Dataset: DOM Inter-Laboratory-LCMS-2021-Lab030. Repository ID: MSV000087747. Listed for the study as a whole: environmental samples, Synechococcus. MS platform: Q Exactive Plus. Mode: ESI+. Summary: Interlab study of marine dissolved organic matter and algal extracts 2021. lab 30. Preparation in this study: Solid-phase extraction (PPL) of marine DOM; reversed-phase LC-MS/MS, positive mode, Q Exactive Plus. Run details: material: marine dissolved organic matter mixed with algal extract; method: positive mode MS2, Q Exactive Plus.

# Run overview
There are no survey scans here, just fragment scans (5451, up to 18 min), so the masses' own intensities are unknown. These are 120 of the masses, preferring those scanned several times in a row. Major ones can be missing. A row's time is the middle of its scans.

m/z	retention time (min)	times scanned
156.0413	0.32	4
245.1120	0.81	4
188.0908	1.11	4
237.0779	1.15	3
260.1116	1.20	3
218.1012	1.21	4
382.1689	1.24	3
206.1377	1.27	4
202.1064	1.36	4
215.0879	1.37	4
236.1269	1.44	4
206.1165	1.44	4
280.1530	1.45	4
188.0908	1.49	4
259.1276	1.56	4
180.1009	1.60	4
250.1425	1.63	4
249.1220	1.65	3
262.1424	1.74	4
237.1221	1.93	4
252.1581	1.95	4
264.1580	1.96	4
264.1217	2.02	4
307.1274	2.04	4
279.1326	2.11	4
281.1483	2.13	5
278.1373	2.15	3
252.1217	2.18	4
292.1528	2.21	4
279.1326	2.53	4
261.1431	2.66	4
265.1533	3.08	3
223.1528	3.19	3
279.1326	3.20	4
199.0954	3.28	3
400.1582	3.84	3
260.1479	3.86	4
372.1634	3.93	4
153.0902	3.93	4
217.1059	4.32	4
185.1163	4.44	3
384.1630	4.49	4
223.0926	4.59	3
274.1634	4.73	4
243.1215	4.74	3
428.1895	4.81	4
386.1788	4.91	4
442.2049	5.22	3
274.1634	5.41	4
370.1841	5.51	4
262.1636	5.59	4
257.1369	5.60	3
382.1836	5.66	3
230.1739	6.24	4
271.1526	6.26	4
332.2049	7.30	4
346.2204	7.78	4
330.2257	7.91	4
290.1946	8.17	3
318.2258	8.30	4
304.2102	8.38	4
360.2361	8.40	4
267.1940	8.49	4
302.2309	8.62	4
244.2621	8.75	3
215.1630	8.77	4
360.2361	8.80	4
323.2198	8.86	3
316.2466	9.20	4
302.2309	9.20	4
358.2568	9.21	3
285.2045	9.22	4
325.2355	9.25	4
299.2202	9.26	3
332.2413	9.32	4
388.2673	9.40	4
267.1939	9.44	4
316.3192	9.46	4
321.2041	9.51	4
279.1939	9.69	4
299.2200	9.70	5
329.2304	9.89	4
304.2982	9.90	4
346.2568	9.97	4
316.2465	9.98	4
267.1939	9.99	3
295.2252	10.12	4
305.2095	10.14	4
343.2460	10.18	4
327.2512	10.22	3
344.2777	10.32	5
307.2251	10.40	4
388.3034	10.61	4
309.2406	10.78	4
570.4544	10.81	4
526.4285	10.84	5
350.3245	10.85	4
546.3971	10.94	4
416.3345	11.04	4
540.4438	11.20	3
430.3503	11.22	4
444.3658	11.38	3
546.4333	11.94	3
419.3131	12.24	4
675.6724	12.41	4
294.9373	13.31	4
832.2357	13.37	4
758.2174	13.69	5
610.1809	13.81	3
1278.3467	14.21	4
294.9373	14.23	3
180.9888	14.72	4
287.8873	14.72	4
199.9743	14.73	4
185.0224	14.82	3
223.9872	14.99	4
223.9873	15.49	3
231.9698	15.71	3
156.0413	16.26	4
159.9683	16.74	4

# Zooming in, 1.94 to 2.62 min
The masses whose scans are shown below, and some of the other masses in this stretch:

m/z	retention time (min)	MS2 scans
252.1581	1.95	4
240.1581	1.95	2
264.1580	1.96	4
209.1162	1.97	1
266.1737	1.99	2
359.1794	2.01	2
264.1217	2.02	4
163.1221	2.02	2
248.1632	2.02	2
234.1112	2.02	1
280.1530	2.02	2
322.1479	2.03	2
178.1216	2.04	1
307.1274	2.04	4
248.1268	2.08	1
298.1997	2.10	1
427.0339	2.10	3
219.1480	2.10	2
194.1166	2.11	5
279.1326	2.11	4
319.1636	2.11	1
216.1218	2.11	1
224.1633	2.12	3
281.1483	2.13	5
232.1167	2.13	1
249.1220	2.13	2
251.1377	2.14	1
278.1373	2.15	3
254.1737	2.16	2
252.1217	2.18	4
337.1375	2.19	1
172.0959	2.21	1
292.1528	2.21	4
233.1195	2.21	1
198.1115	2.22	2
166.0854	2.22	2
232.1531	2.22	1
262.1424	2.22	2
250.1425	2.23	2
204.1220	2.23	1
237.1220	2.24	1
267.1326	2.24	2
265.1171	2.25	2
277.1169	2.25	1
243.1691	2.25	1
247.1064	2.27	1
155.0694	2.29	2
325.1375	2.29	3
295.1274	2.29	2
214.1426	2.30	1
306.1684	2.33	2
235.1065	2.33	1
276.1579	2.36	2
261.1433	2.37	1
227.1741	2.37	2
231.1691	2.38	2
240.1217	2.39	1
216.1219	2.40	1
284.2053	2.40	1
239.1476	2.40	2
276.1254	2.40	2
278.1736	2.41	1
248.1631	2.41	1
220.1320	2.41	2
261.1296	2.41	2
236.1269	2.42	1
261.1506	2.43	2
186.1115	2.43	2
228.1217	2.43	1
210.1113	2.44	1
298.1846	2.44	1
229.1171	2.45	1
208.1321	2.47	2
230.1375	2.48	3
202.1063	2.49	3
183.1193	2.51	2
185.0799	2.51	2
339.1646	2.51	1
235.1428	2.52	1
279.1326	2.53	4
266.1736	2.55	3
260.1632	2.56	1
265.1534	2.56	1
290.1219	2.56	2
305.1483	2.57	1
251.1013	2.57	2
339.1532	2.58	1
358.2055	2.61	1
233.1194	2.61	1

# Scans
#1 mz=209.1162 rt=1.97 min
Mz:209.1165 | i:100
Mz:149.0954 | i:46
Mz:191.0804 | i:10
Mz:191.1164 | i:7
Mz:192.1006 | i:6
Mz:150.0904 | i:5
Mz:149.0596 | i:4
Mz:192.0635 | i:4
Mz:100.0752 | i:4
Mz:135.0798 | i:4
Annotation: Composition C12H17O3+; not identified further.

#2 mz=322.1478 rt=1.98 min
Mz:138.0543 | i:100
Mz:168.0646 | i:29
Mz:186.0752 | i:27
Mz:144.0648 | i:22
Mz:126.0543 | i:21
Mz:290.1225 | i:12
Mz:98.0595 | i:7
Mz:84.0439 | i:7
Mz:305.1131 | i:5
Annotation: C13H24NO8+; most likely C13H23NO8 as [M+H]+. No structure assigned. Class: Organooxygen compounds.

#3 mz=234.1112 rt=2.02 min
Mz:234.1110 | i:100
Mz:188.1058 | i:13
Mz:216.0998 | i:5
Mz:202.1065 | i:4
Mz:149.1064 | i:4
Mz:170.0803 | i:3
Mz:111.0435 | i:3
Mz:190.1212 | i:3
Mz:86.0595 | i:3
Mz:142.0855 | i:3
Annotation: Composition C13H16NO3+; not identified further.

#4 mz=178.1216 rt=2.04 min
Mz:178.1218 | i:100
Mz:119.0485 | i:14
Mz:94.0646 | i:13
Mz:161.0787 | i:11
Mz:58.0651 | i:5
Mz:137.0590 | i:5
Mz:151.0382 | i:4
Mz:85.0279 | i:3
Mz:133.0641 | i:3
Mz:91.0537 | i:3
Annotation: C11H16NO+; most likely C11H15NO as [M+H]+. No structure assigned.
Possible structures for C11H15NO [M+H]+ (probability): N-(4-propan-2-ylphenyl)acetamide, CC(=O)Nc1ccc(C(C)C)cc1, p=29%; other, p=71%

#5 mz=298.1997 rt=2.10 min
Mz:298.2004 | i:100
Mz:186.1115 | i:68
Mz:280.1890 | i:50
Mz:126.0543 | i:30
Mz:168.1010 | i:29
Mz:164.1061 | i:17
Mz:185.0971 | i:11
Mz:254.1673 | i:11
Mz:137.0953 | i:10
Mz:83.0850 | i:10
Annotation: Composition C16H28NO4+; not identified further.

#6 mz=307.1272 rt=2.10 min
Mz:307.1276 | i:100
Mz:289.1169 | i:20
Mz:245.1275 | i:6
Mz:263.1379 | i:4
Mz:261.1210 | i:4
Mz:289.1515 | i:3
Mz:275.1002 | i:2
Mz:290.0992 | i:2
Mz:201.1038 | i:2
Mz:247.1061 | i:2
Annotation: Composition C15H19N2O5+; not identified further.

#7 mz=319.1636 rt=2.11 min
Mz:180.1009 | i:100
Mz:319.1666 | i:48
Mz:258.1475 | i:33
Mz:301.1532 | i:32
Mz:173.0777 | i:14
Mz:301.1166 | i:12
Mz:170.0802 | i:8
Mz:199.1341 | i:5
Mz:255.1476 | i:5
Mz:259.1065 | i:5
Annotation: C17H23N2O4+; most likely C17H22N2O4 as [M+H]+. No structure assigned. Class: Pyrroles.
Possible structures for C17H22N2O4 [M+H]+ (probability): Cc1c(C(=O)O)[nH]c(C(C)(C)c2[nH]c(C(=O)O)c(C)c2C)c1C, p=15%; other, p=85%

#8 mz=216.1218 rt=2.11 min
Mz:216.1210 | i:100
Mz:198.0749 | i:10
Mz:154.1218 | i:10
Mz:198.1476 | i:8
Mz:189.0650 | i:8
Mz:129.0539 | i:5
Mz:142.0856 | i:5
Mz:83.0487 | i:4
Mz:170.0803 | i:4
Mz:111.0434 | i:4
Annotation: Composition C10H18NO4+; not identified further.

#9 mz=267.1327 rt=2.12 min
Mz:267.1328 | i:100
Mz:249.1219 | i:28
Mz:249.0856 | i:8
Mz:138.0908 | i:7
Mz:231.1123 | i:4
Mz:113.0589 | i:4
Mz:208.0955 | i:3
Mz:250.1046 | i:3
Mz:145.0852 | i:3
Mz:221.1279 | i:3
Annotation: Composition C13H19N2O4+; not identified further.

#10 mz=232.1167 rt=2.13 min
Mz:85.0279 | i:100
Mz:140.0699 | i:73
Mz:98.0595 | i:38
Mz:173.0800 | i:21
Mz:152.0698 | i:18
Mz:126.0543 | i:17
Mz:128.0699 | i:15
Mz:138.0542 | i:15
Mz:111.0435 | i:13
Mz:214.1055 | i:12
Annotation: Composition C10H18NO5+; not identified further.

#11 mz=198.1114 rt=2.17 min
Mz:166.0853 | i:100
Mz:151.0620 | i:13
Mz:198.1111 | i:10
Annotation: Composition C10H16NO3+; not identified further.

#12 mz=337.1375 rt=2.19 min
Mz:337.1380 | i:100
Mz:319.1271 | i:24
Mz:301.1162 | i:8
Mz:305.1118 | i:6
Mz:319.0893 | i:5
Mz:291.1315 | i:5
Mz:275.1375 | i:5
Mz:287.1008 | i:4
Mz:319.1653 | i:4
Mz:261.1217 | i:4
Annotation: Tentative composition C16H21N2O6+.

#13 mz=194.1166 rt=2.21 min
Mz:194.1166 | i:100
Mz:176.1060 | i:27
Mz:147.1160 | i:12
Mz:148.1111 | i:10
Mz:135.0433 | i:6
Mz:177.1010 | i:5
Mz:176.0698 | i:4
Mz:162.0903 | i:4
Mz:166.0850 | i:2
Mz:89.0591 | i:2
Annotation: Composition C11H16NO2+; not identified further.

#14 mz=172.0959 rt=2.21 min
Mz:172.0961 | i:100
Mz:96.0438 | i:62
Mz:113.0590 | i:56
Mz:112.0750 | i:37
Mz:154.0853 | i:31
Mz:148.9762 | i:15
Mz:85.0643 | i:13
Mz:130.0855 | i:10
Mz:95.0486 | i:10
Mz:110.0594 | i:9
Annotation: Composition C8H14NO3+; not identified further.

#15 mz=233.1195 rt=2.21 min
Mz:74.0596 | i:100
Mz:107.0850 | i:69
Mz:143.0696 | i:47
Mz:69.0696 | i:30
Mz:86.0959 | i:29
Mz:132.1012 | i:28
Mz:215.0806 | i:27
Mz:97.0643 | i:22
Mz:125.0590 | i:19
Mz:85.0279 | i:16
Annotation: By mass alone: 143.0696 C7H11O3+, 97.0643 C6H9O+, 85.0279 C4H5O2+, 69.0696 C5H9+.

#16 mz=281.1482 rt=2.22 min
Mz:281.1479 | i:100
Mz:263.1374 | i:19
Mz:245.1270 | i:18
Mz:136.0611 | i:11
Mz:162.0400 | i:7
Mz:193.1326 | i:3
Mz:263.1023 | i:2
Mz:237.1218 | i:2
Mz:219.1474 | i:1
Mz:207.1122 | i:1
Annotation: Tentative composition C14H21N2O4+.

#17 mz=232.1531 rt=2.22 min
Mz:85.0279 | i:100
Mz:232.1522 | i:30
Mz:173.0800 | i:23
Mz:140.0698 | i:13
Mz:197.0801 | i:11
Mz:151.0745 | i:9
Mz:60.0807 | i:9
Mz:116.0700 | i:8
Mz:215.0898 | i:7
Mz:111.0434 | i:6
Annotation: Lipid: CAR 4:0 (C11H21NO4, [M+H]+).

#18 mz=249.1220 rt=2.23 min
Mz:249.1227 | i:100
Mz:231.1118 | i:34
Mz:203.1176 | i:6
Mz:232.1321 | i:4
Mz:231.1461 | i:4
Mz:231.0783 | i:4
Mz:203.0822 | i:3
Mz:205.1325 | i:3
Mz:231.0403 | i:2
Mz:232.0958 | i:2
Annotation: Composition C13H17N2O3+; not identified further.

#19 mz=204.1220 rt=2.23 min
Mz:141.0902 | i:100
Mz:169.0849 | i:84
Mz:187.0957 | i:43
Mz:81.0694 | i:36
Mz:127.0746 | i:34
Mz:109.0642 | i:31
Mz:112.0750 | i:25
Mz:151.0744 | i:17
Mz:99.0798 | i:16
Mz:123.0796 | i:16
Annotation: Composition C9H18NO4+; not identified further.

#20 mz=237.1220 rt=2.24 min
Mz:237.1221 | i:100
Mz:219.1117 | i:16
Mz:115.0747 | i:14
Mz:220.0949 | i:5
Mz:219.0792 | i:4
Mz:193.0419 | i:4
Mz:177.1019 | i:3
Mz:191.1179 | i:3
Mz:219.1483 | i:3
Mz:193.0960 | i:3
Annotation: Composition C12H17N2O3+; not identified further.

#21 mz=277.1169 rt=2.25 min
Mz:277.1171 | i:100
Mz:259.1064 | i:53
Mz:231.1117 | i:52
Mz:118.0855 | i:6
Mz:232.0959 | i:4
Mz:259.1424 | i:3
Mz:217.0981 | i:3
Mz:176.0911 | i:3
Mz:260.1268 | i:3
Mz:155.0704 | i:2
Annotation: Composition C14H17N2O4+; not identified further.

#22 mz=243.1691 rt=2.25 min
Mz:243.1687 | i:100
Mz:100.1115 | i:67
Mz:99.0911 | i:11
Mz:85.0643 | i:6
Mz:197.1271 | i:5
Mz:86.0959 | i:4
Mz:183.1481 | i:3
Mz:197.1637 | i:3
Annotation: C12H23N2O3+; most likely C12H22N2O3 as [M+H]+. No structure assigned. Class: Carboxylic acids and derivatives.

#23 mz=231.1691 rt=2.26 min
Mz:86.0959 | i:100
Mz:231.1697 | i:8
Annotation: Tentatively H-Ile-Val-OH, CCC(C)C(N)C(=O)NC(C(=O)O)C(C)C or a related isomer (C11H22N2O3, [M+H]+). Class: Carboxylic acids and derivatives.

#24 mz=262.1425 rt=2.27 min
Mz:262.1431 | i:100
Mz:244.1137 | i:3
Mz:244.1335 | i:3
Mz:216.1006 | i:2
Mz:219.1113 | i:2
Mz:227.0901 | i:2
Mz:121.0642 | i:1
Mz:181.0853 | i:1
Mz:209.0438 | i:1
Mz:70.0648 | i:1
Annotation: C15H20NO3+; most likely C15H19NO3 as [M+H]+. No structure assigned.

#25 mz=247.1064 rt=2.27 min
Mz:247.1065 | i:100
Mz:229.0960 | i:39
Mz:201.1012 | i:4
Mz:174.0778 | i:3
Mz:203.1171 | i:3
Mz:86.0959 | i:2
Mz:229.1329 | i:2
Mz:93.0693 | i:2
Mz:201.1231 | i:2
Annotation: Composition C13H15N2O3+; not identified further.

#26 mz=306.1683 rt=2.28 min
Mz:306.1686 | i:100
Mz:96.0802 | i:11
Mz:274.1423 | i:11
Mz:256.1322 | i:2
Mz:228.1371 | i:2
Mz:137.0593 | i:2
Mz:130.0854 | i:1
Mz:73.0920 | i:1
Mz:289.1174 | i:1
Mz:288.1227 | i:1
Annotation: C17H24NO4+; most likely C17H23NO4 as [M+H]+. No structure assigned.
Possible structures for C17H23NO4 [M+H]+ (probability): COC1CC=C2CCN3CCCC4(O)COC(=O)C=C4C23C1, p=13%; other, p=87%

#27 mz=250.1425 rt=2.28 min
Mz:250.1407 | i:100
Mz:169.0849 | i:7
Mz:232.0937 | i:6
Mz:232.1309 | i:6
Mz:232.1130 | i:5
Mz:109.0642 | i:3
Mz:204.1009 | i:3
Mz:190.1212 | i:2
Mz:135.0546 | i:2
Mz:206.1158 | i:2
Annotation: Losses from the precursor: H2O to 232.1309, C2H6O to 204.1009, C2H4O2 to 190.1212. By mass alone: 169.0849 C9H13O3+, 109.0642 C7H9O+.

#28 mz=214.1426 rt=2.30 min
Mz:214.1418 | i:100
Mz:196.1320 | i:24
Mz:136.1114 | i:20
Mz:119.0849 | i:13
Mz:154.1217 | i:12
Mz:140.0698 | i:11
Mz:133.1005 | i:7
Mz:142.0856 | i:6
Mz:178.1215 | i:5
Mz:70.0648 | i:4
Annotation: Composition C11H20NO3+; not identified further.

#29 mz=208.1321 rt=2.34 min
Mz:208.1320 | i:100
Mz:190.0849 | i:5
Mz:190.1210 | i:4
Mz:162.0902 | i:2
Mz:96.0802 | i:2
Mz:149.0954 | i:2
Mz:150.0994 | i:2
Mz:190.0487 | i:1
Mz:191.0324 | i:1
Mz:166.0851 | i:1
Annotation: Composition C12H18NO2+; not identified further.

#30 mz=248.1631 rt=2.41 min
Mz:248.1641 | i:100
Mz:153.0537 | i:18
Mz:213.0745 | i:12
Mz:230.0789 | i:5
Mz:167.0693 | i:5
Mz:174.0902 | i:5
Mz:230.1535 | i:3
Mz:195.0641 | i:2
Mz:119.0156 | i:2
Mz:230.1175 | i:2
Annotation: Composition C15H22NO2+; not identified further. This scan alone may not settle the call.

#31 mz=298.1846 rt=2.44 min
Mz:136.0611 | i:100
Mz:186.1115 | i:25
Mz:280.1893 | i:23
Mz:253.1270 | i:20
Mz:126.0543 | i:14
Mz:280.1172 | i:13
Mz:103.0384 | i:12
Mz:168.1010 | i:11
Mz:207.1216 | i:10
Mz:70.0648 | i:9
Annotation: Tentative composition C12H28NO7+. This scan alone may not settle the call.

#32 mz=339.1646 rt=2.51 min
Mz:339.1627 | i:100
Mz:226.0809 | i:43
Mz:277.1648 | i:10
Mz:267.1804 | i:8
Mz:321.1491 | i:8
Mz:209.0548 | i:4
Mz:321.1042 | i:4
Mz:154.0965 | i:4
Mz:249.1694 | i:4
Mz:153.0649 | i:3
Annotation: Tentative composition C15H23N4O5+.

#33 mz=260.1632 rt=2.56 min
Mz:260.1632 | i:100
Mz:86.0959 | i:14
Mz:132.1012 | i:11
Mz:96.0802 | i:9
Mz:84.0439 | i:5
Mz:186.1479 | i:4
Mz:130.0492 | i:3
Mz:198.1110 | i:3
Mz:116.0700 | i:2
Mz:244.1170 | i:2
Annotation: Composition C16H22NO2+; not identified further.

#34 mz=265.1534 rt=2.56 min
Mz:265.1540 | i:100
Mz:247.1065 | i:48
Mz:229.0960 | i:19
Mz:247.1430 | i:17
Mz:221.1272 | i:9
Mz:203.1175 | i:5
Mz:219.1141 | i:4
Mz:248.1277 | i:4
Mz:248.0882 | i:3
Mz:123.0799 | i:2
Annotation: Tentative composition C14H21N2O3+. Another ion of the same compound would help confirm this.

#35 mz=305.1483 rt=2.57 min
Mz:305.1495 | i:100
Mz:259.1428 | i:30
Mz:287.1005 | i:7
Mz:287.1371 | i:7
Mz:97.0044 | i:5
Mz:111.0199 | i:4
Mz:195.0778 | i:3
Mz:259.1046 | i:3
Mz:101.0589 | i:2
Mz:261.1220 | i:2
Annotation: Tentative composition C16H21N2O4+.
Possible structures for C16H20N2O4 [M+H]+ (probability): O=C1CC2OCC=C3CN4CCC5(C(=O)O)C(N1)C2C3CC45, p=15%; other, p=85%

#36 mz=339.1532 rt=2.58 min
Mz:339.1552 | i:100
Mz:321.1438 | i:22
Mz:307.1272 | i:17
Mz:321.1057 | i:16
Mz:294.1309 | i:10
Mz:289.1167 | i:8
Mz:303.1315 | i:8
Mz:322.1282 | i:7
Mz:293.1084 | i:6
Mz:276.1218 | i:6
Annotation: Composition C16H23N2O6+; not identified further.

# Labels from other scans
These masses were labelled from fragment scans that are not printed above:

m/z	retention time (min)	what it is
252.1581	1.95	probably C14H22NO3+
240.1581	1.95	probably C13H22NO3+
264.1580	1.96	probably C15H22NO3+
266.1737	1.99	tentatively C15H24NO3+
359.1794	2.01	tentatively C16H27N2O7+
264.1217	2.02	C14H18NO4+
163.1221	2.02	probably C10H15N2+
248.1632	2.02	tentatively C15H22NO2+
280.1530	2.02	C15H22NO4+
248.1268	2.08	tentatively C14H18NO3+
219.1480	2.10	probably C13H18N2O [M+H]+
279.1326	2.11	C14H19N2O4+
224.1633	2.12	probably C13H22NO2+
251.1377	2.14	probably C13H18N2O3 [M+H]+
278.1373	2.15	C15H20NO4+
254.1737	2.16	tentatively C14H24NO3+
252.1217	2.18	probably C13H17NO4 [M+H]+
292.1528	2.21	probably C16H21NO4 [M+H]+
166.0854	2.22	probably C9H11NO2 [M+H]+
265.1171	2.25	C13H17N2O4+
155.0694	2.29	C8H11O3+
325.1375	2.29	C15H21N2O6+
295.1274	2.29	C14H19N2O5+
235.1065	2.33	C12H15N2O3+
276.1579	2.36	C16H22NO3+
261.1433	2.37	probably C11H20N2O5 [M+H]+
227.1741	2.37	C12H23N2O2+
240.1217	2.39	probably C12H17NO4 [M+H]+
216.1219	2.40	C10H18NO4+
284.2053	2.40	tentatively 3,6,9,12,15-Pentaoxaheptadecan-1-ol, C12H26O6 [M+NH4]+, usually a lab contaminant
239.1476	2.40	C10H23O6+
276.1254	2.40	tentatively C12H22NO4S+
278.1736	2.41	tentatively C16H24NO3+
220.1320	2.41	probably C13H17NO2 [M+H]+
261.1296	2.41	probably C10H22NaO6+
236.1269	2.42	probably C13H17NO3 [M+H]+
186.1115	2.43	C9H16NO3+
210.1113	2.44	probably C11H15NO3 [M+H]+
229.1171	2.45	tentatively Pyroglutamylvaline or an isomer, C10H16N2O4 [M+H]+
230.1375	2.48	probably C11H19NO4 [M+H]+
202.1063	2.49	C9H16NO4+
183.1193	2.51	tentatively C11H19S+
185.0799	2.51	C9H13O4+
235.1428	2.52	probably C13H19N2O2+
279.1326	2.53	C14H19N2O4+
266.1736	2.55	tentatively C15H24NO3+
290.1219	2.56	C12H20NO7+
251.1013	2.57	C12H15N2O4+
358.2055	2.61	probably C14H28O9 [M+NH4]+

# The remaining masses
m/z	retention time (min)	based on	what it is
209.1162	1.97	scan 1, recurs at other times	C12H17O3+ (perhaps background, or a peak's tail)
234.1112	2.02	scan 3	C13H16NO3+
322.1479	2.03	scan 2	probably C13H23NO8 [M+H]+
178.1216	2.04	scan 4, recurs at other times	probably C11H15NO [M+H]+ (perhaps background, or a peak's tail)
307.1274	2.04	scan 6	C15H19N2O5+
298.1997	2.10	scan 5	C16H28NO4+
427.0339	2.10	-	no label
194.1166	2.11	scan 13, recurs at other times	C11H16NO2+ (perhaps background, or a peak's tail)
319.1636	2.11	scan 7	probably C17H22N2O4 [M+H]+
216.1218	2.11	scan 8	C10H18NO4+
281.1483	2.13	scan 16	tentatively C14H21N2O4+
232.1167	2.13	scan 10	C10H18NO5+
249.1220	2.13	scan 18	C13H17N2O3+
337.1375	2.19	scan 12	tentatively C16H21N2O6+
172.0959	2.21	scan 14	C8H14NO3+
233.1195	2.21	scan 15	no label
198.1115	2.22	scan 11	C10H16NO3+
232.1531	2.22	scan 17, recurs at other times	CAR 4:0, C11H21NO4 [M+H]+ (perhaps background, or a peak's tail)
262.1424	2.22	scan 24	probably C15H19NO3 [M+H]+
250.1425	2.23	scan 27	no label
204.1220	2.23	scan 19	C9H18NO4+
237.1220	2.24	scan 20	C12H17N2O3+
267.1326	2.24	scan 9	C13H19N2O4+
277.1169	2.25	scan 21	C14H17N2O4+
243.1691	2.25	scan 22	probably C12H22N2O3 [M+H]+
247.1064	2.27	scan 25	C13H15N2O3+
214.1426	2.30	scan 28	C11H20NO3+
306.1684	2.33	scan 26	probably C17H23NO4 [M+H]+
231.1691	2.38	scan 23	tentatively H-Ile-Val-OH or an isomer, C11H22N2O3 [M+H]+
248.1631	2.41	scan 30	probably C15H22NO2+
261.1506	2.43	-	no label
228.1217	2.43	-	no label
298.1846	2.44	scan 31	tentatively C12H28NO7+
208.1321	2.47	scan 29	C12H18NO2+
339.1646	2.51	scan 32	tentatively C15H23N4O5+
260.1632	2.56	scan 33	C16H22NO2+
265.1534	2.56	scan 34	tentatively C14H21N2O3+
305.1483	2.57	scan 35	tentatively C16H21N2O4+
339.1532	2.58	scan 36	probably C16H23N2O6+
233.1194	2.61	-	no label